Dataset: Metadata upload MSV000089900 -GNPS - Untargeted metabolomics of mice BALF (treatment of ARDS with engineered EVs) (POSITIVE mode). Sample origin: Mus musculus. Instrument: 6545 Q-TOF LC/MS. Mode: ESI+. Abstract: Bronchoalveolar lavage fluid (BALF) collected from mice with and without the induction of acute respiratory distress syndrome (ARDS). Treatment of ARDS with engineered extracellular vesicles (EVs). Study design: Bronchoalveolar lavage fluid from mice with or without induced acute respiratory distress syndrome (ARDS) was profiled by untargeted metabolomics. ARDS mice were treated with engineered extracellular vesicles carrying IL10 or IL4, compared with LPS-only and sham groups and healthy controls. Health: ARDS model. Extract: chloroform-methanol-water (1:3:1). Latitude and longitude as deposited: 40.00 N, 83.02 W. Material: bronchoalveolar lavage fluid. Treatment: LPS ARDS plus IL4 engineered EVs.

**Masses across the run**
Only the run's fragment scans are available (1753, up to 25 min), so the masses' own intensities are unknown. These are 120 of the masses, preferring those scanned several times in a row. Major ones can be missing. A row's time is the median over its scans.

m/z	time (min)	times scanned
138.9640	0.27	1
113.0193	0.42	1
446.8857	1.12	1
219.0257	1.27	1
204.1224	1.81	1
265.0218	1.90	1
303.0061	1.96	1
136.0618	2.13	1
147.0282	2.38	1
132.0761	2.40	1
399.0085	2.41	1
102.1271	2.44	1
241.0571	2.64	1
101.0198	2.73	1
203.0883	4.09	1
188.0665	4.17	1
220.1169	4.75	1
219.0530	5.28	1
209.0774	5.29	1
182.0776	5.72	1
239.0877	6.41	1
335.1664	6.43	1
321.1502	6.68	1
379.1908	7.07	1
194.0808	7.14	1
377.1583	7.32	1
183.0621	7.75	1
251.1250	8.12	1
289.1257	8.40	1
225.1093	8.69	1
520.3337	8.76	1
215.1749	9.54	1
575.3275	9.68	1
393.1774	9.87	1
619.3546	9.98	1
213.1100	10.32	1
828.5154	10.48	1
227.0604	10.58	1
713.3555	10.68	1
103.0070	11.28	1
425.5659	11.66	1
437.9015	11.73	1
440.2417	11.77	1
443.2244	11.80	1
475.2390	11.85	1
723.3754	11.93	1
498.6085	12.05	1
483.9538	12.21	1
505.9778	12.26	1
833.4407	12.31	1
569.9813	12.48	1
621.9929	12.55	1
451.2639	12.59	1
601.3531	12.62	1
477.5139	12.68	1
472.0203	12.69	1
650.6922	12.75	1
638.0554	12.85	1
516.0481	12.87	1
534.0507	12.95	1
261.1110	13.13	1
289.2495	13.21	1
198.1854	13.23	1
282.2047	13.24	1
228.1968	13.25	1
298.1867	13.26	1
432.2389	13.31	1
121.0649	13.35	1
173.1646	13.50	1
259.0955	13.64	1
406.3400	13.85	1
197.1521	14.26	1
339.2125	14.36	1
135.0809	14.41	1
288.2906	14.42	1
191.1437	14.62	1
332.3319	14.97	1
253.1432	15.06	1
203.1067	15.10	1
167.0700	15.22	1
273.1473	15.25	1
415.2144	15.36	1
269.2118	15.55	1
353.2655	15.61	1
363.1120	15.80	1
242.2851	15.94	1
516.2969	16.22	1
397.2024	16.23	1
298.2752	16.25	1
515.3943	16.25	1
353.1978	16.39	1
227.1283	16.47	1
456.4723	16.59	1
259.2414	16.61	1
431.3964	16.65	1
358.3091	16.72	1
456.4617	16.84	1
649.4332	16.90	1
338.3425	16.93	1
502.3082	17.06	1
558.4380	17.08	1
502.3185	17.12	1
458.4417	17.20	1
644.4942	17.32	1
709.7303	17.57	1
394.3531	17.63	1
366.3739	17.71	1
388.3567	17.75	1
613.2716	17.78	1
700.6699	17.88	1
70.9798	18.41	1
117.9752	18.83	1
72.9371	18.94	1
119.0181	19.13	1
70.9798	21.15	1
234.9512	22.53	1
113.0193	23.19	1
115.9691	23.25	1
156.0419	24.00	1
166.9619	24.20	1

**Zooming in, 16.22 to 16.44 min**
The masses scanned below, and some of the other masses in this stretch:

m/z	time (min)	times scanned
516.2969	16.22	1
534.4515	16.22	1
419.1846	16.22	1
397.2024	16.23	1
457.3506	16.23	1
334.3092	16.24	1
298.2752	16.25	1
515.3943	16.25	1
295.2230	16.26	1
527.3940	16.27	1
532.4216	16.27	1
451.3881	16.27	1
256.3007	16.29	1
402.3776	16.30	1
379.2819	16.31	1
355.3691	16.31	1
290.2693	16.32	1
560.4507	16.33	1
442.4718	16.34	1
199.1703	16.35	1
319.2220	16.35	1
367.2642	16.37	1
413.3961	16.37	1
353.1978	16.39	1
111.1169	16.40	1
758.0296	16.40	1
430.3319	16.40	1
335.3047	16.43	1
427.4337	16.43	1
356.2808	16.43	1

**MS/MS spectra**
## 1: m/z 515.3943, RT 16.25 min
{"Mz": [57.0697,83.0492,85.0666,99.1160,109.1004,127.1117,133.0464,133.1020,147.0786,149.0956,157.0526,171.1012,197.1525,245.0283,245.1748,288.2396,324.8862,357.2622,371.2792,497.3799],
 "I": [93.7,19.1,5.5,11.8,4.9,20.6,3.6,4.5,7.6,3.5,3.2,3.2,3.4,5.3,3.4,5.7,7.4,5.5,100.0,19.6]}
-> Tentatively CCCCC(CC)C(=O)OCC(CO)(COC(=O)C(CC)CCCC)COC(=O)C(CC)CCCC or a related isomer (C29H54O7, [M+H]+). Likely class: Fatty Acyls.
Peaks:
- 497.3799 = C29H53O6+ (loss of H2O)
- 371.2792 = C21H39O5+ (loss of C8H16O2)
- 357.2622 = C20H37O5+ (loss of C9H18O2)
- 147.0786 = C10H11O+
- 133.1020 = C10H13+
- 127.1117 = C8H15O+
- 109.1004 = C8H13+
- 99.1160 = C7H15+
- 83.0492 = C5H7O+
- 57.0697 = C4H9+
Possible structures for C29H54O7 [M+H]+ (probability):
- CCCCC(CC)C(=O)OCC(CO)(COC(=O)C(CC)CCCC)COC(=O)C(CC)CCCC: 0.23
- CCCC(CCC)C(=O)OCC(CO)(COC(=O)C(CCC)CCC)COC(=O)C(CCC)CCC (in silico): 0.08
- not listed: 0.69

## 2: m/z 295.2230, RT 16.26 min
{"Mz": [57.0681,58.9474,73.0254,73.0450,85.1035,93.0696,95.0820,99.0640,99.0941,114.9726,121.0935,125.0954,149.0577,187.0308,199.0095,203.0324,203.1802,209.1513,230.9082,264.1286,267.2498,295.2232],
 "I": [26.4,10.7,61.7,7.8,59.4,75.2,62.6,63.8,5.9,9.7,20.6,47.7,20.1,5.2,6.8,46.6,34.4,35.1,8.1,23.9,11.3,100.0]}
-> Tentative composition C16H32NaO3+. Another ion of the same compound would help confirm this.

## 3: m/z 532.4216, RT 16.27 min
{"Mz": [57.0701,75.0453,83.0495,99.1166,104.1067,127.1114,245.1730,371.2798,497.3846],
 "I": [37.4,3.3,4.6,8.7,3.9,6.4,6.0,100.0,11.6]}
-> Elutes with scan 1, and the two masses fit one molecule, C29H54O7, as [M+H]+ there and [M+NH4]+ here. Tentatively CCCCC(CC)C(=O)OCC(CO)(COC(=O)C(CC)CCCC)COC(=O)C(CC)CCCC or a related isomer (C29H54O7, [M+NH4]+). Likely class: Fatty Acyls.
Peaks:
- 497.3846 = C29H53O6+ (loss of H2O + NH3)
- 371.2798 = C21H39O5+ (loss of C8H19NO2)
- 245.1730 = C13H25O4+
- 127.1114 = C8H15O+
- 99.1166 = C7H15+
- 83.0495 = C5H7O+
- 57.0701 = C4H9+
Possible structures for C29H54O7 [M+NH4]+ (probability):
- CCCCC(CC)C(=O)OCC(CO)(COC(=O)C(CC)CCCC)COC(=O)C(CC)CCCC: 0.39
- CCCC(CCC)C(=O)OCC(CO)(COC(=O)C(CCC)CCC)COC(=O)C(CCC)CCC (in silico): 0.05
- CCCCCCCC(=O)OCC(CO)(COC(=O)CCCCCCC)COC(=O)CCCCCCC: 0.03
- not listed: 0.53

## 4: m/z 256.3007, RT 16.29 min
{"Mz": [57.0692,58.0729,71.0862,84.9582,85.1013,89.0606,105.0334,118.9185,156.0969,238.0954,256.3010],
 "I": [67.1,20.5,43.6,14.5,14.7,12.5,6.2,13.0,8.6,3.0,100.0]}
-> Composition C17H38N+; not identified further. A better scan would help confirm this.
Peaks:
- 256.3010 = precursor
- 85.1013 = C6H13+ (loss of C11H25N)
- 71.0862 = C5H11+ (loss of C12H27N)
- 57.0692 = C4H9+ (loss of C13H29N)

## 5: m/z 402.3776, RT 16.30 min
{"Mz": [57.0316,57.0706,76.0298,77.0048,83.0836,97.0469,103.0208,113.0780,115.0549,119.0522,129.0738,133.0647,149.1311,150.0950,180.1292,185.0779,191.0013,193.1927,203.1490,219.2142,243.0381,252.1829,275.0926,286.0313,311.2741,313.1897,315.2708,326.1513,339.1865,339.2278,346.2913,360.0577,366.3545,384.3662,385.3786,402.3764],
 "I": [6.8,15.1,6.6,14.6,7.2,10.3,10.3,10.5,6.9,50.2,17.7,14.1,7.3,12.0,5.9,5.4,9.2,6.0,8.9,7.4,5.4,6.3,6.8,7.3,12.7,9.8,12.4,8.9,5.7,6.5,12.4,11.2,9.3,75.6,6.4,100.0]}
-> Losses from the precursor: H2O to 384.3662, 2 H2O to 366.3545. Formula: undetermined. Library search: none.

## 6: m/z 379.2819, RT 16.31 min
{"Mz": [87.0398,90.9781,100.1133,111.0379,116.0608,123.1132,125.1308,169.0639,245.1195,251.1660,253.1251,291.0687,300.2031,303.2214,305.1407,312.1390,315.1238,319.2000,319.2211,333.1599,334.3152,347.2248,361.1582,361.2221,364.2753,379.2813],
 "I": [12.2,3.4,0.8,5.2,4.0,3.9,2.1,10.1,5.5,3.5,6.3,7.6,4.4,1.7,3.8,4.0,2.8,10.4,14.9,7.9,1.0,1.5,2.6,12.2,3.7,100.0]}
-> Tentative composition C21H40NaO4+. Another ion of the same compound would help confirm this.

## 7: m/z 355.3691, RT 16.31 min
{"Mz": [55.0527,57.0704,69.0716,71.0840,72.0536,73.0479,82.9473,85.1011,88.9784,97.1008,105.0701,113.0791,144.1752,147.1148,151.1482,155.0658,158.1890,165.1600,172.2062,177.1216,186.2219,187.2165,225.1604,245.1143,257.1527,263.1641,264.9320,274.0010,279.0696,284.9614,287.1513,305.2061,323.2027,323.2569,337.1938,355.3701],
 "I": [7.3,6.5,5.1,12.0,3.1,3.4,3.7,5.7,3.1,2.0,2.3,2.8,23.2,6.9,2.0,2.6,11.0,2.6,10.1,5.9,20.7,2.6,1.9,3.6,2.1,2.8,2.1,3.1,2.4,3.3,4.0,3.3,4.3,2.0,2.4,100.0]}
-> Formula candidates: C22H47N2O+ 0.27. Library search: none.

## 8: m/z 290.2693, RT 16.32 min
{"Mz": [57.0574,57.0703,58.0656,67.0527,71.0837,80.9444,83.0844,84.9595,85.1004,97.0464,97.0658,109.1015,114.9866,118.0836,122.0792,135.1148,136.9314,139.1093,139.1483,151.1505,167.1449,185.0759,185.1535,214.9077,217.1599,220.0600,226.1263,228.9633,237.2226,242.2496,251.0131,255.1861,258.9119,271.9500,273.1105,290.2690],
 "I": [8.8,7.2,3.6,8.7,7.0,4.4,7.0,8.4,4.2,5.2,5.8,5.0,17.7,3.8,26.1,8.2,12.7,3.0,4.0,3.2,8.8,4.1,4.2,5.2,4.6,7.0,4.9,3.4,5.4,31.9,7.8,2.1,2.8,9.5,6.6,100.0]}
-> Tentative composition C16H36NO3+. A better scan would help confirm this.
Peaks:
- 290.2690 = precursor
- 242.2496 = C15H32NO+ (loss of CH4O2)
- 237.2226 = C16H29O+ (loss of 2 H2O + NH3)
- 139.1483 = C10H19+
- 135.1148 = C10H15+
- 109.1015 = C8H13+
- 97.0658 = C6H9O+
- 85.1004 = C6H13+
- 83.0844 = C6H11+
- 71.0837 = C5H11+
- 67.0527 = C5H7+
- 57.0703 = C4H9+

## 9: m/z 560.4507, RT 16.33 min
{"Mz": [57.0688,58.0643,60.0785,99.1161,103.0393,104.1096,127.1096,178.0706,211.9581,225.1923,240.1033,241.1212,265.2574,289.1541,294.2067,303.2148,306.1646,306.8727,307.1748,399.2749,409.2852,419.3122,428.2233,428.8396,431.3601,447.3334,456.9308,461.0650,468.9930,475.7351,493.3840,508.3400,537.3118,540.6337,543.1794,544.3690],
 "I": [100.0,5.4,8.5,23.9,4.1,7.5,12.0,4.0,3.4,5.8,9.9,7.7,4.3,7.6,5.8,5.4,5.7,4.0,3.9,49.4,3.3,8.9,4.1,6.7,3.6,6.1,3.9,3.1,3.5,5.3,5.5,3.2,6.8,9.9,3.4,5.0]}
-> Formula: undetermined. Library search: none.

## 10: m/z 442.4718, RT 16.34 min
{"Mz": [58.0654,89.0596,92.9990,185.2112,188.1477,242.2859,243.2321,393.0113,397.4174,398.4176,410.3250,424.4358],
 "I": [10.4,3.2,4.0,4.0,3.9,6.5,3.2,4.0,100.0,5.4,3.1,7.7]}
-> Tentative composition C27H60N3O+. Another ion of the same compound would help confirm this.
Peaks:
- 397.4174 = C25H53N2O+ (loss of C2H7N)
- 242.2859 = C16H36N+
- 58.0654 = C3H8N+

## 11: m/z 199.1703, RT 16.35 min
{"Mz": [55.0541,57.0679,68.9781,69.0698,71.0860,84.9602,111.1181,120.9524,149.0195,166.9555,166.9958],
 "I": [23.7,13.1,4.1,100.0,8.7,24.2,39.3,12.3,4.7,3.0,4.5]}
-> Composition C12H23O2+; not identified further.
Peaks:
- 111.1181 = C8H15+ (loss of C4H8O2)
- 71.0860 = C5H11+ (loss of C7H12O2)
- 69.0698 = C5H9+ (loss of C7H14O2)
- 57.0679 = C4H9+ (loss of C8H14O2)
- 55.0541 = C4H7+ (loss of C8H16O2)
Possible structures (probability):
- CC(C)C(=O)OCC(C)(C)C(O)C(C)C as [M+H-H2O]+: 0.16
- (1-hydroxy-2,2,4-trimethylpentan-3-yl) 2-methylpropanoate, CC(C)C(=O)OC(C(C)C)C(C)(C)CO as [M+H-H2O]+: 0.07
- [(Z)-oct-5-enyl] 2-methylpropanoate, CCC=CCCCCOC(=O)C(C)C as [M+H]+: 0.04
- not listed: 0.73

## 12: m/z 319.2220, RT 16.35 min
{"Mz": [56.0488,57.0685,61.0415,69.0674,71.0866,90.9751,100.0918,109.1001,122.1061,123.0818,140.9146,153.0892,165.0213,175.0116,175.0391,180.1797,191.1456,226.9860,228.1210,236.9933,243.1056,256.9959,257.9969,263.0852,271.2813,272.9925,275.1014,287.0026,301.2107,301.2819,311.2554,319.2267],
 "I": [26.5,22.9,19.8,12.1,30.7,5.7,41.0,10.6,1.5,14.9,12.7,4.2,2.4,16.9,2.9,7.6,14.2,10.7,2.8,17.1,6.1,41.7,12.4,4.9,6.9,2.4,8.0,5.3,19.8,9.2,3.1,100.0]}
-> Losses from the precursor: H2O to 301.2107. Formula: undetermined. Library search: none.

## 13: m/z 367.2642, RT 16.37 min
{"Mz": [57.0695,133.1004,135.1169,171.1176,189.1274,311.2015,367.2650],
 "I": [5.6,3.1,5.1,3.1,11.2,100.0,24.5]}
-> Tentative composition C25H35O2+.
Peaks:
- 367.2650 = precursor
- 311.2015 = C21H27O2+ (loss of C4H8)
- 189.1274 = C13H17O+ (loss of C12H18O)
- 135.1169 = C10H15+
- 57.0695 = C4H9+

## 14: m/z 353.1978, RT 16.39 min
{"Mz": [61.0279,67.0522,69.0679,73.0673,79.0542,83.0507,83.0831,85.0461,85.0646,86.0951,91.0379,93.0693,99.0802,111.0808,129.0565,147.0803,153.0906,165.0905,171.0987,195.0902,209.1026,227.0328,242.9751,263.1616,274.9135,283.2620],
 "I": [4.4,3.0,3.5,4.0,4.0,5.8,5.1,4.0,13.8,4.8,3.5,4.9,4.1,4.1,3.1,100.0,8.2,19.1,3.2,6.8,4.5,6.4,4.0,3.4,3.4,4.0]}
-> Ion C19H29O6+, likely [M+H]+ of C19H28O6; structure open.
Peaks:
- 209.1026 = C8H17O6+ (loss of C11H12)
- 165.0905 = C10H13O2+ (loss of C9H16O4)
- 153.0906 = C9H13O2+
- 147.0803 = C10H11O+
- 111.0808 = C7H11O+
- 99.0802 = C6H11O+
- 93.0693 = C7H9+
- 85.0646 = C5H9O+
- 83.0507 = C5H7O+
- 61.0279 = C2H5O2+

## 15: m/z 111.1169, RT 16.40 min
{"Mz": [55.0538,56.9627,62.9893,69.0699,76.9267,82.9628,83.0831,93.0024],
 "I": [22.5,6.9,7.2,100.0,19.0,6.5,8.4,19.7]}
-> Ion C8H15+, likely [M+H-H2O]+ of C8H16O; structure open. A better scan would help confirm this.
Peaks:
- 69.0699 = C5H9+ (loss of C3H6)
- 55.0538 = C4H7+ (loss of C4H8)
Possible structures for C8H16O [M+H-H2O]+ (probability):
- Octanal, CCCCCCCC=O: 0.20
- 1-Octen-3-ol, C=CC(O)CCCCC: 0.10
- 2-Octanone, CCCCCCC(C)=O: 0.05
- not listed: 0.65

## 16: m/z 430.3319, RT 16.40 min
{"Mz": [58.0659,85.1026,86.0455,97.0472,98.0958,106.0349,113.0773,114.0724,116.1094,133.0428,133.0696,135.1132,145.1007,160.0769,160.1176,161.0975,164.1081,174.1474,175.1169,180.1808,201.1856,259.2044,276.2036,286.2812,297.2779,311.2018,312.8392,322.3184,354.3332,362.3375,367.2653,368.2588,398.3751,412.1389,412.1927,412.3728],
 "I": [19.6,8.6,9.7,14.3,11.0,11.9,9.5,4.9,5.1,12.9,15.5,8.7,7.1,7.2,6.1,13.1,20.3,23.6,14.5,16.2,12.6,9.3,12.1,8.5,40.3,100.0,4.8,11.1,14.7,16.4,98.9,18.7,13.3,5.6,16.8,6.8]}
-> Tentative composition C27H44NO3+. A better scan would help confirm this.
Peaks:
- 368.2588 = C24H34NO2+
- 367.2653 = C25H35O2+
- 297.2779 = C19H37O2+ (loss of C8H7NO)
- 259.2044 = C18H27O+ (loss of C9H17NO2)
- 201.1856 = C12H25O2+
- 174.1474 = C9H20NO2+
- 164.1081 = C10H14NO+
- 161.0975 = C11H13O+
- 160.0769 = C10H10NO+
- 145.1007 = C11H13+
- 98.0958 = C6H12N+
- 85.1026 = C6H13+
- 58.0659 = C3H8N+

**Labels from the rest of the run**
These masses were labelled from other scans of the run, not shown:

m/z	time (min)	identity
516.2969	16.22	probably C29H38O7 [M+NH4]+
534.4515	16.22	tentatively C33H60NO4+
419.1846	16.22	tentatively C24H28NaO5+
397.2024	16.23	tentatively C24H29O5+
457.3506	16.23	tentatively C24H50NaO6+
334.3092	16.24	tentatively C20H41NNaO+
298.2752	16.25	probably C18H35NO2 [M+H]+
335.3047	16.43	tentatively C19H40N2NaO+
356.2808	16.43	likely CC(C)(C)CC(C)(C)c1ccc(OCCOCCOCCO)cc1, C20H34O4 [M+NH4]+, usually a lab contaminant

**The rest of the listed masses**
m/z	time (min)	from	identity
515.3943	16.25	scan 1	tentatively CCCCC(CC)C(=O)OCC(CO)(COC(=O)C(CC)CCCC)COC(=O)C(CC)CCCC or an isomer, C29H54O7 [M+H]+, usually a lab contaminant
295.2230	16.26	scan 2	tentatively C16H32NaO3+
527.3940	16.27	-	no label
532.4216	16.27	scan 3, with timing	probably [M+NH4]+ of the molecule that gives 515.3943 (C29H54O7), usually a lab contaminant
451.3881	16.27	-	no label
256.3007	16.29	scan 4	probably C17H38N+
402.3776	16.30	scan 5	no label
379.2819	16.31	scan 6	tentatively C21H40NaO4+
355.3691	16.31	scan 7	no label
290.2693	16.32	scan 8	tentatively C16H36NO3+
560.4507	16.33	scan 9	no label
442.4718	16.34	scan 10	tentatively C27H60N3O+
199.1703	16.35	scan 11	C12H23O2+
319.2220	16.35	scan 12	no label
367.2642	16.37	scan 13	tentatively C25H35O2+
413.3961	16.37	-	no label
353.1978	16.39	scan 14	probably C19H28O6 [M+H]+
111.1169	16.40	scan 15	probably C8H16O [M+H-H2O]+
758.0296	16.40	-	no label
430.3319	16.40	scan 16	tentatively C27H44NO3+
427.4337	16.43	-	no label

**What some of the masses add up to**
- At 16.25 min, 2 masses probably come from one molecule, tentatively CCCCC(CC)C(=O)OCC(CO)(COC(=O)C(CC)CCCC)COC(=O)C(CC)CCCC or an isomer (C29H54O7), usually a lab contaminant: 515.3943 [M+H]+ and 532.4216 [M+NH4]+.